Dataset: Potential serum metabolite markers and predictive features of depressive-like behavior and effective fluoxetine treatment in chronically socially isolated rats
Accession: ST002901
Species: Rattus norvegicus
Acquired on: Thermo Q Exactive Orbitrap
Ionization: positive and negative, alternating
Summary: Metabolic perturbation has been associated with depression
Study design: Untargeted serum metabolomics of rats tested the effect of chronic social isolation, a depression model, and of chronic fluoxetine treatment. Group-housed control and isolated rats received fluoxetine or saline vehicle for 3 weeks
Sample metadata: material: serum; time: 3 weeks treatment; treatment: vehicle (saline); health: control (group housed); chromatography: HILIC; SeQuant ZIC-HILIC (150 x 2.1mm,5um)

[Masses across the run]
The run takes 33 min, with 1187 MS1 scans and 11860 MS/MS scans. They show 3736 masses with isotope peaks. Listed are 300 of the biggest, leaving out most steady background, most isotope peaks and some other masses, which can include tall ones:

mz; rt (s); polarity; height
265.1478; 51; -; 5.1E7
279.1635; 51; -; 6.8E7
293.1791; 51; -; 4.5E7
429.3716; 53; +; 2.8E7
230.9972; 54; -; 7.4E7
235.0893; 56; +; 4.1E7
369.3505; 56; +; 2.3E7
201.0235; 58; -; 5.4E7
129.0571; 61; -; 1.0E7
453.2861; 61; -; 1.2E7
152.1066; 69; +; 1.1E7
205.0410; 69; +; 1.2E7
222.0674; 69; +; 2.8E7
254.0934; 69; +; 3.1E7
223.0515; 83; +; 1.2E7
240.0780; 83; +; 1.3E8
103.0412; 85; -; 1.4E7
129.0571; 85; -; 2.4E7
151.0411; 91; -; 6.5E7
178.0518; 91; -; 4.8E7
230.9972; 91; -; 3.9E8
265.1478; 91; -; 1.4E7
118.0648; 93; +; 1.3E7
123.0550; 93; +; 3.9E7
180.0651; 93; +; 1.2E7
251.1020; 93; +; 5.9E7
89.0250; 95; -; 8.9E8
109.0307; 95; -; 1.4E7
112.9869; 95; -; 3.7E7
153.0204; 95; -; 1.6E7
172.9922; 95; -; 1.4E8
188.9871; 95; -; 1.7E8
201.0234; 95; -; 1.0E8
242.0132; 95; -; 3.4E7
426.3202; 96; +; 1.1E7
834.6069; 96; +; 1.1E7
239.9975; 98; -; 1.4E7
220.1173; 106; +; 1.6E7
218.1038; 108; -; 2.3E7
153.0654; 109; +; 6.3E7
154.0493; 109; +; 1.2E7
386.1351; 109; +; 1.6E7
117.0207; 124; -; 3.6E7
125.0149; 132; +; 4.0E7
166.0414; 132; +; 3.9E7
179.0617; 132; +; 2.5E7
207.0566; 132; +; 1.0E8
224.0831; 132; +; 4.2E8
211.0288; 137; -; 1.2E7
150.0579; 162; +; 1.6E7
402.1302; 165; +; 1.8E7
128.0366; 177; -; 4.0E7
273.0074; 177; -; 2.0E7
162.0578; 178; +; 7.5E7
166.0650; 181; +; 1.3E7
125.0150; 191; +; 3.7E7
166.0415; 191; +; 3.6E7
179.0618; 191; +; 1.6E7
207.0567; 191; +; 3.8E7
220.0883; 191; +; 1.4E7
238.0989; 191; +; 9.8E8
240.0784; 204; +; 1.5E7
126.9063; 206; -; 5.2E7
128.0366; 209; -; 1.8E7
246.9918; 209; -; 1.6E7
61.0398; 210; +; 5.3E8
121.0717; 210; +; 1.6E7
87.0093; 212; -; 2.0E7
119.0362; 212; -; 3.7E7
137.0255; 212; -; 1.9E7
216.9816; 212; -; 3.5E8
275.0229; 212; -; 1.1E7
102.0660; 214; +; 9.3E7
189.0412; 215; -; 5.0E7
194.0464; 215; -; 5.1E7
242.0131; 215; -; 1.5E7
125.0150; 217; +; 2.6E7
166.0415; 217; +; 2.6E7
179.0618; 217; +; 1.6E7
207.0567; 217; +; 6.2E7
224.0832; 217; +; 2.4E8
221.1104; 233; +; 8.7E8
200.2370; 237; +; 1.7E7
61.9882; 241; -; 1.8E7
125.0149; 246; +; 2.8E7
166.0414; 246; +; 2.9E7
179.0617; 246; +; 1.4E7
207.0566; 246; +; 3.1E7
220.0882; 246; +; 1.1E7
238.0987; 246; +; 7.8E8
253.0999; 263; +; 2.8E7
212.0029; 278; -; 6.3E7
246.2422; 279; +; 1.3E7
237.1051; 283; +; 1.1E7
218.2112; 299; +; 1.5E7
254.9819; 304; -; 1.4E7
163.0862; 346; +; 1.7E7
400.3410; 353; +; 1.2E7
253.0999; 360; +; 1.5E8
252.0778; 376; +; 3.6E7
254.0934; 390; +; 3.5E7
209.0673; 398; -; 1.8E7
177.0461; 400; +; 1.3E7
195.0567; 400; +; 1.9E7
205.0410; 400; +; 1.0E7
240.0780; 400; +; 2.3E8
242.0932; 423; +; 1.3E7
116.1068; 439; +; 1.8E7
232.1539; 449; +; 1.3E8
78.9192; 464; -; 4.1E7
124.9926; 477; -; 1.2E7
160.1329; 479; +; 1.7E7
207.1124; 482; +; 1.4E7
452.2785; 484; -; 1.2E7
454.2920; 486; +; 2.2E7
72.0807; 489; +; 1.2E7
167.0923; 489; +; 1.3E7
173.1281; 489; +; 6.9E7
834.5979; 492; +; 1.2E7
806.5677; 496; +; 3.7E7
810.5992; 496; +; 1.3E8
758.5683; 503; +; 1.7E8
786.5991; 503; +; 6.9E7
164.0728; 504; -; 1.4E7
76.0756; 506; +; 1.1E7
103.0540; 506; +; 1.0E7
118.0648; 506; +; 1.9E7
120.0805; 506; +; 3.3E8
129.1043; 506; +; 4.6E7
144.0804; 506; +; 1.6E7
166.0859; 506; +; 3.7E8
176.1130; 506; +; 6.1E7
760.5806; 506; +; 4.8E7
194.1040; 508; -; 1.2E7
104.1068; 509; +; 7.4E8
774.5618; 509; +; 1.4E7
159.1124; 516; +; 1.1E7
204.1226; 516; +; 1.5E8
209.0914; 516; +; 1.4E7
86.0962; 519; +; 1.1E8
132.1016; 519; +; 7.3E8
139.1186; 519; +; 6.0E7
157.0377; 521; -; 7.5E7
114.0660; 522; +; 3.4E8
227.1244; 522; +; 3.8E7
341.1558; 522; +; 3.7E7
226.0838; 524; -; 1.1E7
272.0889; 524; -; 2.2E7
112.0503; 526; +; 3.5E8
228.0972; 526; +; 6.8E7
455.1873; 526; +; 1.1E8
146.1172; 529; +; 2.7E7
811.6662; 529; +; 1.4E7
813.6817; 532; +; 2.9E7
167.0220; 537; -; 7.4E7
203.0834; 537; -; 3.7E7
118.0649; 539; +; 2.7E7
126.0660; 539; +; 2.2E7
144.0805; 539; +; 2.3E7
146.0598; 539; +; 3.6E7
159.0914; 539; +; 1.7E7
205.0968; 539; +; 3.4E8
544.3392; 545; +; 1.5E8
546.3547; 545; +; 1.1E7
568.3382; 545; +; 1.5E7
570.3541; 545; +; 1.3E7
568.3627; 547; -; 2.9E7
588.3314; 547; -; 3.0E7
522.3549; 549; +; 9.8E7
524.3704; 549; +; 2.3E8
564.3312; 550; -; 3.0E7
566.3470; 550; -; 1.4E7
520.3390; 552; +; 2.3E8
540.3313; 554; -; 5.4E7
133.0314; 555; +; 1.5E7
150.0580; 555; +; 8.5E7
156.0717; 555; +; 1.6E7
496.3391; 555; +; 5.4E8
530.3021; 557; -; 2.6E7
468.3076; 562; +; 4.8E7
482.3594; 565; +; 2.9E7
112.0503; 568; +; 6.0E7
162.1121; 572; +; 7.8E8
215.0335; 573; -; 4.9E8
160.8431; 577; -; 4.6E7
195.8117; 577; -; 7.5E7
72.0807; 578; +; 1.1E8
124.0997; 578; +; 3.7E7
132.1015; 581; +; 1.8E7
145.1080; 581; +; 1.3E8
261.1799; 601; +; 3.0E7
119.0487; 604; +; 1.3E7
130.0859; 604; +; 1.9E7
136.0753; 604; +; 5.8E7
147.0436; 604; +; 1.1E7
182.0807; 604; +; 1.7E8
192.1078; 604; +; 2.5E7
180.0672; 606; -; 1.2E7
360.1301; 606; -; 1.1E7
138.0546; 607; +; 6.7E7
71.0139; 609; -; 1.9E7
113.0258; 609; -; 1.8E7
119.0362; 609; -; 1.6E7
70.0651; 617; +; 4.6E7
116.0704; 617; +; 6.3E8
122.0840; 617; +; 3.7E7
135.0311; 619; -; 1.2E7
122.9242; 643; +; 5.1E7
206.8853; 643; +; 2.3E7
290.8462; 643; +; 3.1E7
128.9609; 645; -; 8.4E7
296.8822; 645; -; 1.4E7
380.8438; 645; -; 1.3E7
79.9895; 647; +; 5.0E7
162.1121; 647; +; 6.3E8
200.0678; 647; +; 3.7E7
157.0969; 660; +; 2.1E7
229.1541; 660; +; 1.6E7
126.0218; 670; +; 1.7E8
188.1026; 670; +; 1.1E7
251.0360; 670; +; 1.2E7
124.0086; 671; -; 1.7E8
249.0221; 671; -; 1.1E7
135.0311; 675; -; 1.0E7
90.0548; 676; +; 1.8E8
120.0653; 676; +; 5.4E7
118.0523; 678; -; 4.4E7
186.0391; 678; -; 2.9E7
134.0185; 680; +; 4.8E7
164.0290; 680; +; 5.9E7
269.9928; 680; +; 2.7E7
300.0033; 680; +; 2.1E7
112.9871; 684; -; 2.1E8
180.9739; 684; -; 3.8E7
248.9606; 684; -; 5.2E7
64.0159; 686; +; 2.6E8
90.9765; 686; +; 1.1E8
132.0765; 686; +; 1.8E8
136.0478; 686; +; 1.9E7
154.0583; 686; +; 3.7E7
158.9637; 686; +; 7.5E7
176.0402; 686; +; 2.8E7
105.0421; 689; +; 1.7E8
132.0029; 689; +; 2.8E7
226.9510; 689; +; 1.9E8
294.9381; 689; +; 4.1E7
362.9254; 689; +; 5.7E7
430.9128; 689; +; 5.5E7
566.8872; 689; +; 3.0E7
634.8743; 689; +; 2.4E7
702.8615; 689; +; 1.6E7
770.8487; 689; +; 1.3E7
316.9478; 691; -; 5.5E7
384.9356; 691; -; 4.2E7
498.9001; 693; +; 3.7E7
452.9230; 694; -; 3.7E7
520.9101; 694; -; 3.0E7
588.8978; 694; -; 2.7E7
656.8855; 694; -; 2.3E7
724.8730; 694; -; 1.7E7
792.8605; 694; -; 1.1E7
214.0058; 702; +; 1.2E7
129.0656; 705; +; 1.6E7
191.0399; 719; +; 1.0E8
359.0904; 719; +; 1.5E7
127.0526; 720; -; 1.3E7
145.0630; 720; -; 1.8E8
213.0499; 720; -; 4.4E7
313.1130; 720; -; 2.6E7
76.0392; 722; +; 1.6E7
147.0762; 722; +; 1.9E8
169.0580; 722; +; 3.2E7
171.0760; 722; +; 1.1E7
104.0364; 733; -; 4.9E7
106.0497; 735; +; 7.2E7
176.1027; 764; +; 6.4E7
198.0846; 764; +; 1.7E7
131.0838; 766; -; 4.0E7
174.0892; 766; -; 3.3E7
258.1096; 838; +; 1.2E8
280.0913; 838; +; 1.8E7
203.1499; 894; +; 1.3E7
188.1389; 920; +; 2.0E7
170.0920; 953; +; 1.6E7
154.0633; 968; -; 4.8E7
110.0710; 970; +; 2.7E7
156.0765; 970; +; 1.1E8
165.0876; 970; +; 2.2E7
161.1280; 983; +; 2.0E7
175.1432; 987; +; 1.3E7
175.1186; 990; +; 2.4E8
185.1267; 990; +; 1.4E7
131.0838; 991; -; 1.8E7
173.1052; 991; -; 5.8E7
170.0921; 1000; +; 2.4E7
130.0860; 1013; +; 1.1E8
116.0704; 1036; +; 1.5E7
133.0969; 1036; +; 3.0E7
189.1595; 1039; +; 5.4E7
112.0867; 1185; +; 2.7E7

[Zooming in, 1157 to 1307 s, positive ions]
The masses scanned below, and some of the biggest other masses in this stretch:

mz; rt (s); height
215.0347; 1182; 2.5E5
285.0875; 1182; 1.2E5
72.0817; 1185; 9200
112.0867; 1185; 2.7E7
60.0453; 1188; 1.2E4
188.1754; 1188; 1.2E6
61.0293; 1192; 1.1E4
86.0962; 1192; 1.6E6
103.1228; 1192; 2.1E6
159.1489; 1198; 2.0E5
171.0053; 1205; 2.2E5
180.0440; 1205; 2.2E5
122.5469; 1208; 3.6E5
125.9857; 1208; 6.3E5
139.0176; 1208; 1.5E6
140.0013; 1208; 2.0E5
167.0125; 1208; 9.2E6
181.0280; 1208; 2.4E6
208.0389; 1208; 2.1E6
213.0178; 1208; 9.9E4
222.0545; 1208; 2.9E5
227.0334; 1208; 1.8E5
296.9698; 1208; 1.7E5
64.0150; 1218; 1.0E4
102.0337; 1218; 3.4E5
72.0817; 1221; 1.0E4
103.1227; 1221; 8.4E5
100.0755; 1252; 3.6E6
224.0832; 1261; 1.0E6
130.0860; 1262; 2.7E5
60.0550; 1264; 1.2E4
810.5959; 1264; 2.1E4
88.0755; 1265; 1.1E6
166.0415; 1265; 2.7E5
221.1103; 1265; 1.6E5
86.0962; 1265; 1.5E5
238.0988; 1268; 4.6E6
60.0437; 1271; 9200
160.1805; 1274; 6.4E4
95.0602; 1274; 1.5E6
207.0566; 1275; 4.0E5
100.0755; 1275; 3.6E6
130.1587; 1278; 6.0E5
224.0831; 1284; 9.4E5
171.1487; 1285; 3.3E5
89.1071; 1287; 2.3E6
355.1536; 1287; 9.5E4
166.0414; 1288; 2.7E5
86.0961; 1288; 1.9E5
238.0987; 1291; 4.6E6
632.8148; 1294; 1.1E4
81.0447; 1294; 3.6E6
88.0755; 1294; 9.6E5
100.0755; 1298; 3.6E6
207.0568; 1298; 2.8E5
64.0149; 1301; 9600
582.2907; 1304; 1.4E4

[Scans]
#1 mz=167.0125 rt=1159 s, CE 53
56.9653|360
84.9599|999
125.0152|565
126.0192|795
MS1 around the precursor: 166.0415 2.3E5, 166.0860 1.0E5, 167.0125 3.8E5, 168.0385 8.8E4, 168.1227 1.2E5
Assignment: Likely inorganic or metal-containing ion. A better scan would help confirm this. Estimated probability 0.78.

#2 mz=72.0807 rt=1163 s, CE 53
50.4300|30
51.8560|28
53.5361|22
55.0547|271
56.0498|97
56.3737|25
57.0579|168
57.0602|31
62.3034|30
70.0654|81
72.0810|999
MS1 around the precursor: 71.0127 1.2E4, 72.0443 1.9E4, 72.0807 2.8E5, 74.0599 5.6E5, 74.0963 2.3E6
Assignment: Ion formula C4H10N+; adduct and structure open. Estimated probability 1.00.
Peaks: 72.0810 = precursor; 56.0498 = C3H6N+ loss of CH4; 55.0547 = C4H7+ loss of NH3

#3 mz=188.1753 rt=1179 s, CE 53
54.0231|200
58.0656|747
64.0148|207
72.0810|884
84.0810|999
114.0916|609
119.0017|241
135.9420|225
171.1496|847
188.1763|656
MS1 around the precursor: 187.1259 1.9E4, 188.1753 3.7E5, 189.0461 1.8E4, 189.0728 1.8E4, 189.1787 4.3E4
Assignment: Level 3: C9H21N3O | [M+H]+ | N8-Acetylspermidine or isomer | CC(O)=NCCCCNCCCN.
Peaks: 188.1763 = precursor; 171.1496 = C9H19N2O+ loss of NH3; 114.0916 = C6H12NO+ loss of C3H10N2; 84.0810 = C5H10N+; 72.0810 = C4H10N+; 58.0656 = C3H8N+

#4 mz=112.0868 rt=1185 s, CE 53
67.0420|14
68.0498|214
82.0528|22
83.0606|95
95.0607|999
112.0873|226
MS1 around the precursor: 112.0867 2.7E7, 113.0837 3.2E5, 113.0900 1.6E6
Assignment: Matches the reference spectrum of Histamine. Formula C5H9N3, ion [M+H]+, structure NCCc1c[nH]cn1.
Peaks: 112.0873 = precursor; 95.0607 = C5H7N2+ loss of NH3; 83.0606 = C4H7N2+ loss of CH3N; 68.0498 = C4H6N+ loss of CH4N2

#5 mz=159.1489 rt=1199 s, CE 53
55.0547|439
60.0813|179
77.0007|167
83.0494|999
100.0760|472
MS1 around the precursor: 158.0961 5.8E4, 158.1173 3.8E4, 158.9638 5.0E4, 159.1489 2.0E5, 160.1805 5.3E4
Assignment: Ion formula C8H19N2O+; adduct and structure open. Estimated probability 1.00.
Candidates for C8H19N2O [M]+, with the chance of each: 15% CC(CC(N)=O)C[N+](C)(C)C (in silico); 9% (5-amino-5-oxopentyl)-trimethylazanium, C[N+](C)(C)CCCCC(N)=O; 4% (5-amino-5-oxopentan-2-yl)-trimethylazanium, CC(CCC(N)=O)[N+](C)(C)C; 72% not listed
Peaks: 100.0760 = C5H10NO+ loss of C3H9N; 83.0494 = C5H7O+; 60.0813 = C3H10N+ loss of C5H9NO; 55.0547 = C4H7+

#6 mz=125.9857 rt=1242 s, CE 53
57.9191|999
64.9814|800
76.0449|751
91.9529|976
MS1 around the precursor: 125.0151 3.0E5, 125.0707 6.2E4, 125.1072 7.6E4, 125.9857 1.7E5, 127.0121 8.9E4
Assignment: Likely inorganic or metal-containing ion. Estimated probability 0.65.

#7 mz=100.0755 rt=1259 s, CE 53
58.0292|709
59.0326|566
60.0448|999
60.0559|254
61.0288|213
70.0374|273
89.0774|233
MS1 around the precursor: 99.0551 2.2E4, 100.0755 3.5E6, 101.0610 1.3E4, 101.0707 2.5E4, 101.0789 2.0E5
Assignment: Ion formula C5H10NO+; adduct and structure open. Estimated probability 1.00.
Peaks: 60.0448 = C2H6NO+ loss of C3H4; 58.0292 = C2H4NO+ loss of C3H6

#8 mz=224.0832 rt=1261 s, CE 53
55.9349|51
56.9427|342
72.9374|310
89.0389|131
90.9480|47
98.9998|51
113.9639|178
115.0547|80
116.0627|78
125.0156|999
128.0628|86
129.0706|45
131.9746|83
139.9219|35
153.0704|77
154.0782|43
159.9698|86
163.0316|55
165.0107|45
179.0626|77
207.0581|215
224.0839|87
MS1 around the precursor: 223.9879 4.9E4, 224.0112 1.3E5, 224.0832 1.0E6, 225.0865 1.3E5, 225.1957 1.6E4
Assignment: Ion formula C12H15ClNO+; adduct and structure open. Estimated probability 1.00.
Peaks: 224.0839 = precursor; 207.0581 = C12H12ClO+ loss of NH3; 179.0626 = C11H12Cl+ loss of CH3NO; 165.0107 = C9H6ClO+ loss of C3H9N; 163.0316 = C10H8Cl+ loss of C2H7NO; 129.0706 = C10H9+ loss of C2H6ClNO; 125.0156 = C7H6Cl+ loss of C5H9NO; 115.0547 = C9H7+; 98.9998 = C5H4Cl+; 89.0389 = C7H5+

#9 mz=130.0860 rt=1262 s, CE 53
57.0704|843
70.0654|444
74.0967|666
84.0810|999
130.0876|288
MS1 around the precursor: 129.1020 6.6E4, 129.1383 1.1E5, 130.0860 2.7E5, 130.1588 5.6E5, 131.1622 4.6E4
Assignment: C6H12NO2+; most likely C6H11NO2 as [M+H]+. No structure assigned. Estimated probability 0.94.
Candidates for C6H11NO2 [M+H]+, with the chance of each: 4% 2-iminohexanoic acid, CCCCC(=N)C(=O)O; 4% 2-imino-3-methylpentanoic acid, CCC(C)C(=N)C(=O)O; 3% Pipecolic acid, O=C(O)C1CCCCN1; 89% not listed
Peaks: 130.0876 = precursor; 84.0810 = C5H10N+ loss of CH2O2; 74.0967 = C4H12N+ loss of C2O2; 70.0654 = C4H8N+ loss of C2H4O2; 57.0704 = C4H9+ loss of C2H3NO2

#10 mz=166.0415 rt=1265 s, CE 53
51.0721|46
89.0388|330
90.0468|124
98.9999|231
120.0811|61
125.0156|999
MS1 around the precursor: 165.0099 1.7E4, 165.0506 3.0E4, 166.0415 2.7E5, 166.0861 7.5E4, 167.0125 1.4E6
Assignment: Ion formula C9H9ClN+; adduct and structure open. Estimated probability 0.99. Likely class: Benzene and substituted derivatives.
Peaks: 125.0156 = C7H6Cl+ loss of C2H3N; 98.9999 = C5H4Cl+ loss of C4H5N; 90.0468 = C7H6+•; 89.0388 = C7H5+ loss of C2H4ClN

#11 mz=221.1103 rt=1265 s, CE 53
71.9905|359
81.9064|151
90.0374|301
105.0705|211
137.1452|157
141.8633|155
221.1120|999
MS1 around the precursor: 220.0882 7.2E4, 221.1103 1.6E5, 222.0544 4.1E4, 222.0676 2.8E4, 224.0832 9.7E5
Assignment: [M+H]+ of C12H16N2S: Xylazine, Cc1cccc(C)c1NC1=NCCCS1, or an isomer much like it. Estimated probability 0.91. Likely class: Benzene and substituted derivatives.
Candidates for C12H16N2S [M+H]+, with the chance of each: 44% Xylazine, Cc1cccc(C)c1NC1=NCCCS1; 56% not listed
Peaks: 221.1120 = precursor; 105.0705 = C8H9+; 90.0374 = C3H8NS+; 71.9905 = C2H2NS+

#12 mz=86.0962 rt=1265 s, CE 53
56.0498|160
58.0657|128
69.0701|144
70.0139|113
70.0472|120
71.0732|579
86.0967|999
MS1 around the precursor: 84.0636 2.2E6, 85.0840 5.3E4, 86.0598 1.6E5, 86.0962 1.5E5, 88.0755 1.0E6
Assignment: Ion formula C5H12N+; adduct and structure open. Estimated probability 1.00.
Peaks: 86.0967 = precursor; 69.0701 = C5H9+ loss of NH3; 58.0657 = C3H8N+ loss of C2H4; 56.0498 = C3H6N+ loss of C2H6

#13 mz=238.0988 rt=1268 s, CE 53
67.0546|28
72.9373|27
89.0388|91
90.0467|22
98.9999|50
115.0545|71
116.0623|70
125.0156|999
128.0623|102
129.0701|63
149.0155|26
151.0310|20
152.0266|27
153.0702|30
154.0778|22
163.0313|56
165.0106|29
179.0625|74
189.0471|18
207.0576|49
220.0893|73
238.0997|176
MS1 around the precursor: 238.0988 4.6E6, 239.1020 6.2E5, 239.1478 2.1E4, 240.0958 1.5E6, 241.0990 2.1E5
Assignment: [M+H]+, C13H16ClNO, C1CCCC(=O)C1(NC)c1ccccc1Cl, Ketamine [level 2]. Belongs to Benzene and substituted derivatives.
Peaks: 238.0997 = precursor; 165.0106 = C9H6ClO+ loss of C4H11N; 163.0313 = C10H8Cl+ loss of C3H9NO; 152.0266 = C8H7ClN+ loss of C5H10O; 151.0310 = C9H8Cl+ loss of C4H9NO; 149.0155 = C9H6Cl+ loss of C4H11NO; 129.0701 = C10H9+; 128.0623 = C10H8+•; 125.0156 = C7H6Cl+ chlorobenzyl; 115.0545 = C9H7+; 98.9999 = C5H4Cl+; 89.0388 = C7H5+; 67.0546 = C5H7+

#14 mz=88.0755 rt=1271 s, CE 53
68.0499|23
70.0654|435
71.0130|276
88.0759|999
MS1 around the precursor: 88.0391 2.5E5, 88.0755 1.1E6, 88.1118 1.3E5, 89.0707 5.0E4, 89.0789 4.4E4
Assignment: C4H10NO+; most likely C4H9NO as [M+H]+. No structure assigned. Estimated probability 0.93.
Candidates for C4H9NO [M+H]+, with the chance of each: 17% 2-(1-Aziridinyl)ethanol, OCCN1CC1; 6% pyrrolidin-3-ol, OC1CCNC1; 6% Morpholine, C1COCCN1; 4% 3-aminobutan-2-one, CC(=O)C(C)N; 67% not listed
Peaks: 88.0759 = precursor; 70.0654 = C4H8N+ loss of H2O

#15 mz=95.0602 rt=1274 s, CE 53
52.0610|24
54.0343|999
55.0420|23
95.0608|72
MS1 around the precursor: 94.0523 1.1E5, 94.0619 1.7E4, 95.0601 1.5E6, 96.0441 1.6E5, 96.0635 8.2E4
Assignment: Ion formula C5H7N2+; adduct and structure open. Estimated probability 0.98.
Peaks: 95.0608 = precursor; 54.0343 = C3H4N+ loss of C2H3N

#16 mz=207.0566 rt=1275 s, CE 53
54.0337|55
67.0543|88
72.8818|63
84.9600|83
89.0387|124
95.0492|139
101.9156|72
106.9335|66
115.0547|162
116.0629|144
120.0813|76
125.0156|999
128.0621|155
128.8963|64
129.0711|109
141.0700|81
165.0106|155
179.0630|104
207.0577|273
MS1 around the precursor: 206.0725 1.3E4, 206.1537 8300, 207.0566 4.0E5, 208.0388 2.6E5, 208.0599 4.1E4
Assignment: Ion formula C12H12ClO+; adduct and structure open. Estimated probability 0.99.
Candidates for C12H13ClO2 [M+H-H2O]+, with the chance of each: 15% 2-(2-chlorophenyl)-2-hydroxycyclohexan-1-one, O=C1CCCCC1(O)c1ccccc1Cl; 85% not listed
Peaks: 207.0577 = precursor; 179.0630 = C11H12Cl+ loss of CO; 165.0106 = C9H6ClO+ loss of C3H6; 141.0700 = C11H9+ loss of CH3ClO; 129.0711 = C10H9+ loss of C2H3ClO; 128.0621 = C10H8+•; 125.0156 = C7H6Cl+ loss of C5H6O; 116.0629 = C9H8+•; 115.0547 = C9H7+ loss of C3H5ClO; 95.0492 = C6H7O+; 89.0387 = C7H5+; 67.0543 = C5H7+

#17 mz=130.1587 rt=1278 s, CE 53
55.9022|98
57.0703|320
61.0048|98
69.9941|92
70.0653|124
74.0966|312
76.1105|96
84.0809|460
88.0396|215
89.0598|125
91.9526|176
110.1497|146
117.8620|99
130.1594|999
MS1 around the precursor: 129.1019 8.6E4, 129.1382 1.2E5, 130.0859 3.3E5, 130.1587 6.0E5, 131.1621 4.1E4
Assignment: Ion formula C8H20N+; adduct and structure open.

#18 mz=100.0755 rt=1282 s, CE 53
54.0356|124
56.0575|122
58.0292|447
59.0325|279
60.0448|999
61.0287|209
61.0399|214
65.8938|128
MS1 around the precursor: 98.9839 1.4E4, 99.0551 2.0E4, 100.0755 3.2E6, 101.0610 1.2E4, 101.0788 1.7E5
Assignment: Ion formula C5H10NO+; adduct and structure open. Estimated probability 1.00.
Peaks: 60.0448 = C2H6NO+ loss of C3H4; 58.0292 = C2H4NO+ loss of C3H6

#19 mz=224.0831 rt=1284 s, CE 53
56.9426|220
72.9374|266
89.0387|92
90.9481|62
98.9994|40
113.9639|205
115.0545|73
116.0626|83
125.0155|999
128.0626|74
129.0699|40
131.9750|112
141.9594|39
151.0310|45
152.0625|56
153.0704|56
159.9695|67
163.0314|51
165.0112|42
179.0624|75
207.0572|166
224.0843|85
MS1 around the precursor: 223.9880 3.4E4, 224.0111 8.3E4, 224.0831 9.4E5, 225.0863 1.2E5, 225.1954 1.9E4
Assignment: Ion formula C12H15ClNO+; adduct and structure open. Estimated probability 1.00. Likely class: Benzene and substituted derivatives.
Peaks: 224.0843 = precursor; 207.0572 = C12H12ClO+ loss of NH3; 179.0624 = C11H12Cl+ loss of CH3NO; 165.0112 = C9H6ClO+ loss of C3H9N; 163.0314 = C10H8Cl+ loss of C2H7NO; 151.0310 = C9H8Cl+ loss of C3H7NO; 129.0699 = C10H9+ loss of C2H6ClNO; 125.0155 = C7H6Cl+ loss of C5H9NO; 115.0545 = C9H7+; 89.0387 = C7H5+

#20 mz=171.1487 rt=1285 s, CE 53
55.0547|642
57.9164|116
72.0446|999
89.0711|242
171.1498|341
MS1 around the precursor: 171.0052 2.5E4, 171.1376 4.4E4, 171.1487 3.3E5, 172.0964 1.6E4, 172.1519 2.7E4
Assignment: C9H19N2O+; most likely C9H18N2O as [M+H]+. No structure assigned. Estimated probability 0.98.
Candidates for C9H18N2O [M+H]+, with the chance of each: 33% 3-Cyclohexyl-1,1-dimethylurea, CN(C)C(=O)NC1CCCCC1; 5% N,N,4,4,6-pentamethyl-5,6-dihydro-1,3-oxazin-2-amine, CC1CC(C)(C)N=C(N(C)C)O1; 62% not listed
Peaks: 171.1498 = precursor; 89.0711 = C3H9N2O+ loss of C6H10; 72.0446 = C3H6NO+ loss of C6H13N; 55.0547 = C4H7+

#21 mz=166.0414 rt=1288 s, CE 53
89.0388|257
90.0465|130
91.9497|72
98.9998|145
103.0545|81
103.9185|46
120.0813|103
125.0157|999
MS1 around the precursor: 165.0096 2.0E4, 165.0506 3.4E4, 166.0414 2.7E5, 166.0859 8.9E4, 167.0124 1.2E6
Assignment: Ion formula C9H9ClN+; adduct and structure open. Estimated probability 0.99. Likely class: Benzene and substituted derivatives.
Peaks: 125.0157 = C7H6Cl+ loss of C2H3N; 103.0545 = C8H7+ loss of CH2ClN; 98.9998 = C5H4Cl+ loss of C4H5N; 90.0465 = C7H6+•; 89.0388 = C7H5+ loss of C2H4ClN

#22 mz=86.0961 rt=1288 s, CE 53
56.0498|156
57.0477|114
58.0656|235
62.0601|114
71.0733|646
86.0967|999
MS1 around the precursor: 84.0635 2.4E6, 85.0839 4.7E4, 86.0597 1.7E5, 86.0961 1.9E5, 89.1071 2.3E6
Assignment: Ion formula C5H12N+; adduct and structure open. Estimated probability 1.00. Likely class: Organonitrogen compounds.
Peaks: 86.0967 = precursor; 58.0656 = C3H8N+ loss of C2H4; 56.0498 = C3H6N+ loss of C2H6

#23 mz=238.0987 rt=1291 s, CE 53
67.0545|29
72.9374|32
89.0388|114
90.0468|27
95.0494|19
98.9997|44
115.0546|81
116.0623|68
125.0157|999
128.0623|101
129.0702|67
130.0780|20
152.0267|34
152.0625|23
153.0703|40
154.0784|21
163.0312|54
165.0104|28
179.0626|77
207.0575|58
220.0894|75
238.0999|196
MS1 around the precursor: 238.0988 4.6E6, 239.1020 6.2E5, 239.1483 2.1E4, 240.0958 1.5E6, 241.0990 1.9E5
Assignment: C13H16ClNO, seen as [M+H]+. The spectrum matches Ketamine, C1(=O)CCCCC1(NC)c1ccccc1Cl (MSI level 2).
Peaks: 238.0999 = precursor; 165.0104 = C9H6ClO+ loss of C4H11N; 163.0312 = C10H8Cl+ loss of C3H9NO; 152.0267 = C8H7ClN+ loss of C5H10O; 129.0702 = C10H9+; 128.0623 = C10H8+•; 125.0157 = C7H6Cl+ chlorobenzyl; 115.0546 = C9H7+; 98.9997 = C5H4Cl+; 89.0388 = C7H5+; 67.0545 = C5H7+

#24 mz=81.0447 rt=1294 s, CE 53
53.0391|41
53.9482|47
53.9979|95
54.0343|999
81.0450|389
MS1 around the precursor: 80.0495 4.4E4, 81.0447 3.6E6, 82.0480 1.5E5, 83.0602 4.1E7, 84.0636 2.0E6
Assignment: C4H5N2+; most likely C4H4N2 as [M+H]+. No structure assigned. Estimated probability 0.90.
Candidates, with the chance of each: 18% Pyrimidine, c1cncnc1 as [M+H]+; 7% 1H-imidazol-5-ylmethanol, OCc1cnc[nH]1 as [M+H-H2O]+; 3% Pyrazine, c1cnccn1 as [M+H]+; 72% not listed
Peaks: 81.0450 = precursor; 54.0343 = C3H4N+ loss of HCN

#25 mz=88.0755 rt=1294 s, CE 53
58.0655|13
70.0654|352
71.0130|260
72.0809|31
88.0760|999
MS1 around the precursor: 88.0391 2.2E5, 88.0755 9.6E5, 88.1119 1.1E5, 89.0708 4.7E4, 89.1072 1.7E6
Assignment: C4H10NO+; most likely C4H9NO as [M+H]+. No structure assigned. Estimated probability 0.93.
Candidates for C4H9NO [M+H]+, with the chance of each: 17% 2-(1-Aziridinyl)ethanol, OCCN1CC1; 6% pyrrolidin-3-ol, OC1CCNC1; 6% Morpholine, C1COCCN1; 4% 3-aminobutan-2-one, CC(=O)C(C)N; 67% not listed
Peaks: 88.0760 = precursor; 70.0654 = C4H8N+ loss of H2O

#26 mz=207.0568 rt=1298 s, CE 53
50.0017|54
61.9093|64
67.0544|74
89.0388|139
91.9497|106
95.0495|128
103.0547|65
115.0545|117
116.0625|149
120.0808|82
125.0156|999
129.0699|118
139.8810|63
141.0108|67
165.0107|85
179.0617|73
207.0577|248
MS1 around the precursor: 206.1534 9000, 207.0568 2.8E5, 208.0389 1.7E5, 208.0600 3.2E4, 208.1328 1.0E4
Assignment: Ion formula C12H12ClO+; adduct and structure open. Estimated probability 0.93.
Peaks: 207.0577 = precursor; 165.0107 = C9H6ClO+ loss of C3H6; 141.0108 = C7H6ClO+ loss of C5H6; 129.0699 = C10H9+ loss of C2H3ClO; 125.0156 = C7H6Cl+ loss of C5H6O; 116.0625 = C9H8+•; 115.0545 = C9H7+ loss of C3H5ClO; 103.0547 = C8H7+; 95.0495 = C6H7O+; 89.0388 = C7H5+; 67.0544 = C5H7+

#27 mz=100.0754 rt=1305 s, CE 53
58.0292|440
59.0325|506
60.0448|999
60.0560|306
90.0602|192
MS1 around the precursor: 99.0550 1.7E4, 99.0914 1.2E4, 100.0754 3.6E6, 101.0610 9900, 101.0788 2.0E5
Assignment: Ion formula C5H10NO+; adduct and structure open. Estimated probability 1.00.
Peaks: 60.0448 = C2H6NO+ loss of C3H4; 58.0292 = C2H4NO+ loss of C3H6

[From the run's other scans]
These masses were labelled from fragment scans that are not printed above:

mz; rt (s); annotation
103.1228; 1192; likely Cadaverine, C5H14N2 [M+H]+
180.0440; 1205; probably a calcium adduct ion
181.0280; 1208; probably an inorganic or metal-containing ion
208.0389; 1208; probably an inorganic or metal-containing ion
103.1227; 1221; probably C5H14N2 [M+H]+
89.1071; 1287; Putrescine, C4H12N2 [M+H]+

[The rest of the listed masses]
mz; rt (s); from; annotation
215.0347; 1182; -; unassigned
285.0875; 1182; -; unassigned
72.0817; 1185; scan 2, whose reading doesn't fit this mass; unassigned
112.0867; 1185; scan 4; putatively Histamine, C5H9N3 [M+H]+
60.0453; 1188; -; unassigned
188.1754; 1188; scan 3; tentatively N8-Acetylspermidine or an isomer, C9H21N3O [M+H]+
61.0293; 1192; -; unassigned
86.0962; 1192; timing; probably [M+H-NH3]+ of the molecule that gives 103.1228 (likely Cadaverine)
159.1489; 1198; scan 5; C8H19N2O+
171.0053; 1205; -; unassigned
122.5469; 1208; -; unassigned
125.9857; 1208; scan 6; probably an inorganic or metal-containing ion
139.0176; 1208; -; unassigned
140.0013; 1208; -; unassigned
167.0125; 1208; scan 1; probably an inorganic or metal-containing ion
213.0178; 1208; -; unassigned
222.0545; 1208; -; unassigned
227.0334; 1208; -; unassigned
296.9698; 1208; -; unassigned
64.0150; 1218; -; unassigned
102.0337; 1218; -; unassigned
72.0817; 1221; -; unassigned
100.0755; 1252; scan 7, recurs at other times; C5H10NO+ (perhaps background, or a peak's tail)
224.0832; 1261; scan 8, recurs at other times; C12H15ClNO+ (perhaps background, or a peak's tail)
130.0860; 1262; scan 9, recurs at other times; probably C6H11NO2 [M+H]+ (perhaps background, or a peak's tail)
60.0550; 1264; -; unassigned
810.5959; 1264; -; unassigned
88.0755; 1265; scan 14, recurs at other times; probably C4H9NO [M+H]+ (perhaps background, or a peak's tail)
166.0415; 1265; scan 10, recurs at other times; C9H9ClN+ (perhaps background, or a peak's tail)
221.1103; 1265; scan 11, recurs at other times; Xylazine or an isomer, C12H16N2S [M+H]+ (perhaps background, or a peak's tail)
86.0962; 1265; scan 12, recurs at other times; C5H12N+ (perhaps background, or a peak's tail)
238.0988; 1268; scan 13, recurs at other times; putatively Ketamine, C13H16ClNO [M+H]+ (perhaps background, or a peak's tail)
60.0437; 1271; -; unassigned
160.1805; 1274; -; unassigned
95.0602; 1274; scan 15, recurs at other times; C5H7N2+ (perhaps background, or a peak's tail)
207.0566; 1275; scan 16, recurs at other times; C12H12ClO+ (perhaps background, or a peak's tail)
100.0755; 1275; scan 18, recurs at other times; C5H10NO+ (perhaps background, or a peak's tail)
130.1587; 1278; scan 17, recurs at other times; probably C8H20N+ (perhaps background, or a peak's tail)
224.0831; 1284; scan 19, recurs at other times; C12H15ClNO+ (perhaps background, or a peak's tail)
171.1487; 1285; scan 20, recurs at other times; probably C9H18N2O [M+H]+ (perhaps background, or a peak's tail)
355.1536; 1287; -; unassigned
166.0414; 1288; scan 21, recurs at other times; C9H9ClN+ (perhaps background, or a peak's tail)
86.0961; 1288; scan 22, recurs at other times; C5H12N+ (perhaps background, or a peak's tail)
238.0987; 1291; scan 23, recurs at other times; putatively Ketamine, C13H16ClNO [M+H]+ (perhaps background, or a peak's tail)
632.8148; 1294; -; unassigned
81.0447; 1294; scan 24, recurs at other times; probably C4H4N2 [M+H]+ (perhaps background, or a peak's tail)
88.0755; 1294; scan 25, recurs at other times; probably C4H9NO [M+H]+ (perhaps background, or a peak's tail)
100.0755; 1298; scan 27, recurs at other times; C5H10NO+ (perhaps background, or a peak's tail)
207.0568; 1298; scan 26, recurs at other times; C12H12ClO+ (perhaps background, or a peak's tail)
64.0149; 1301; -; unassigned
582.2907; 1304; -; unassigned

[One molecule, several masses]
- At 1192 s, 2 masses probably come from one molecule, likely Cadaverine (C5H14N2): 103.1228 [M+H]+ and 86.0962 [M+H-NH3]+.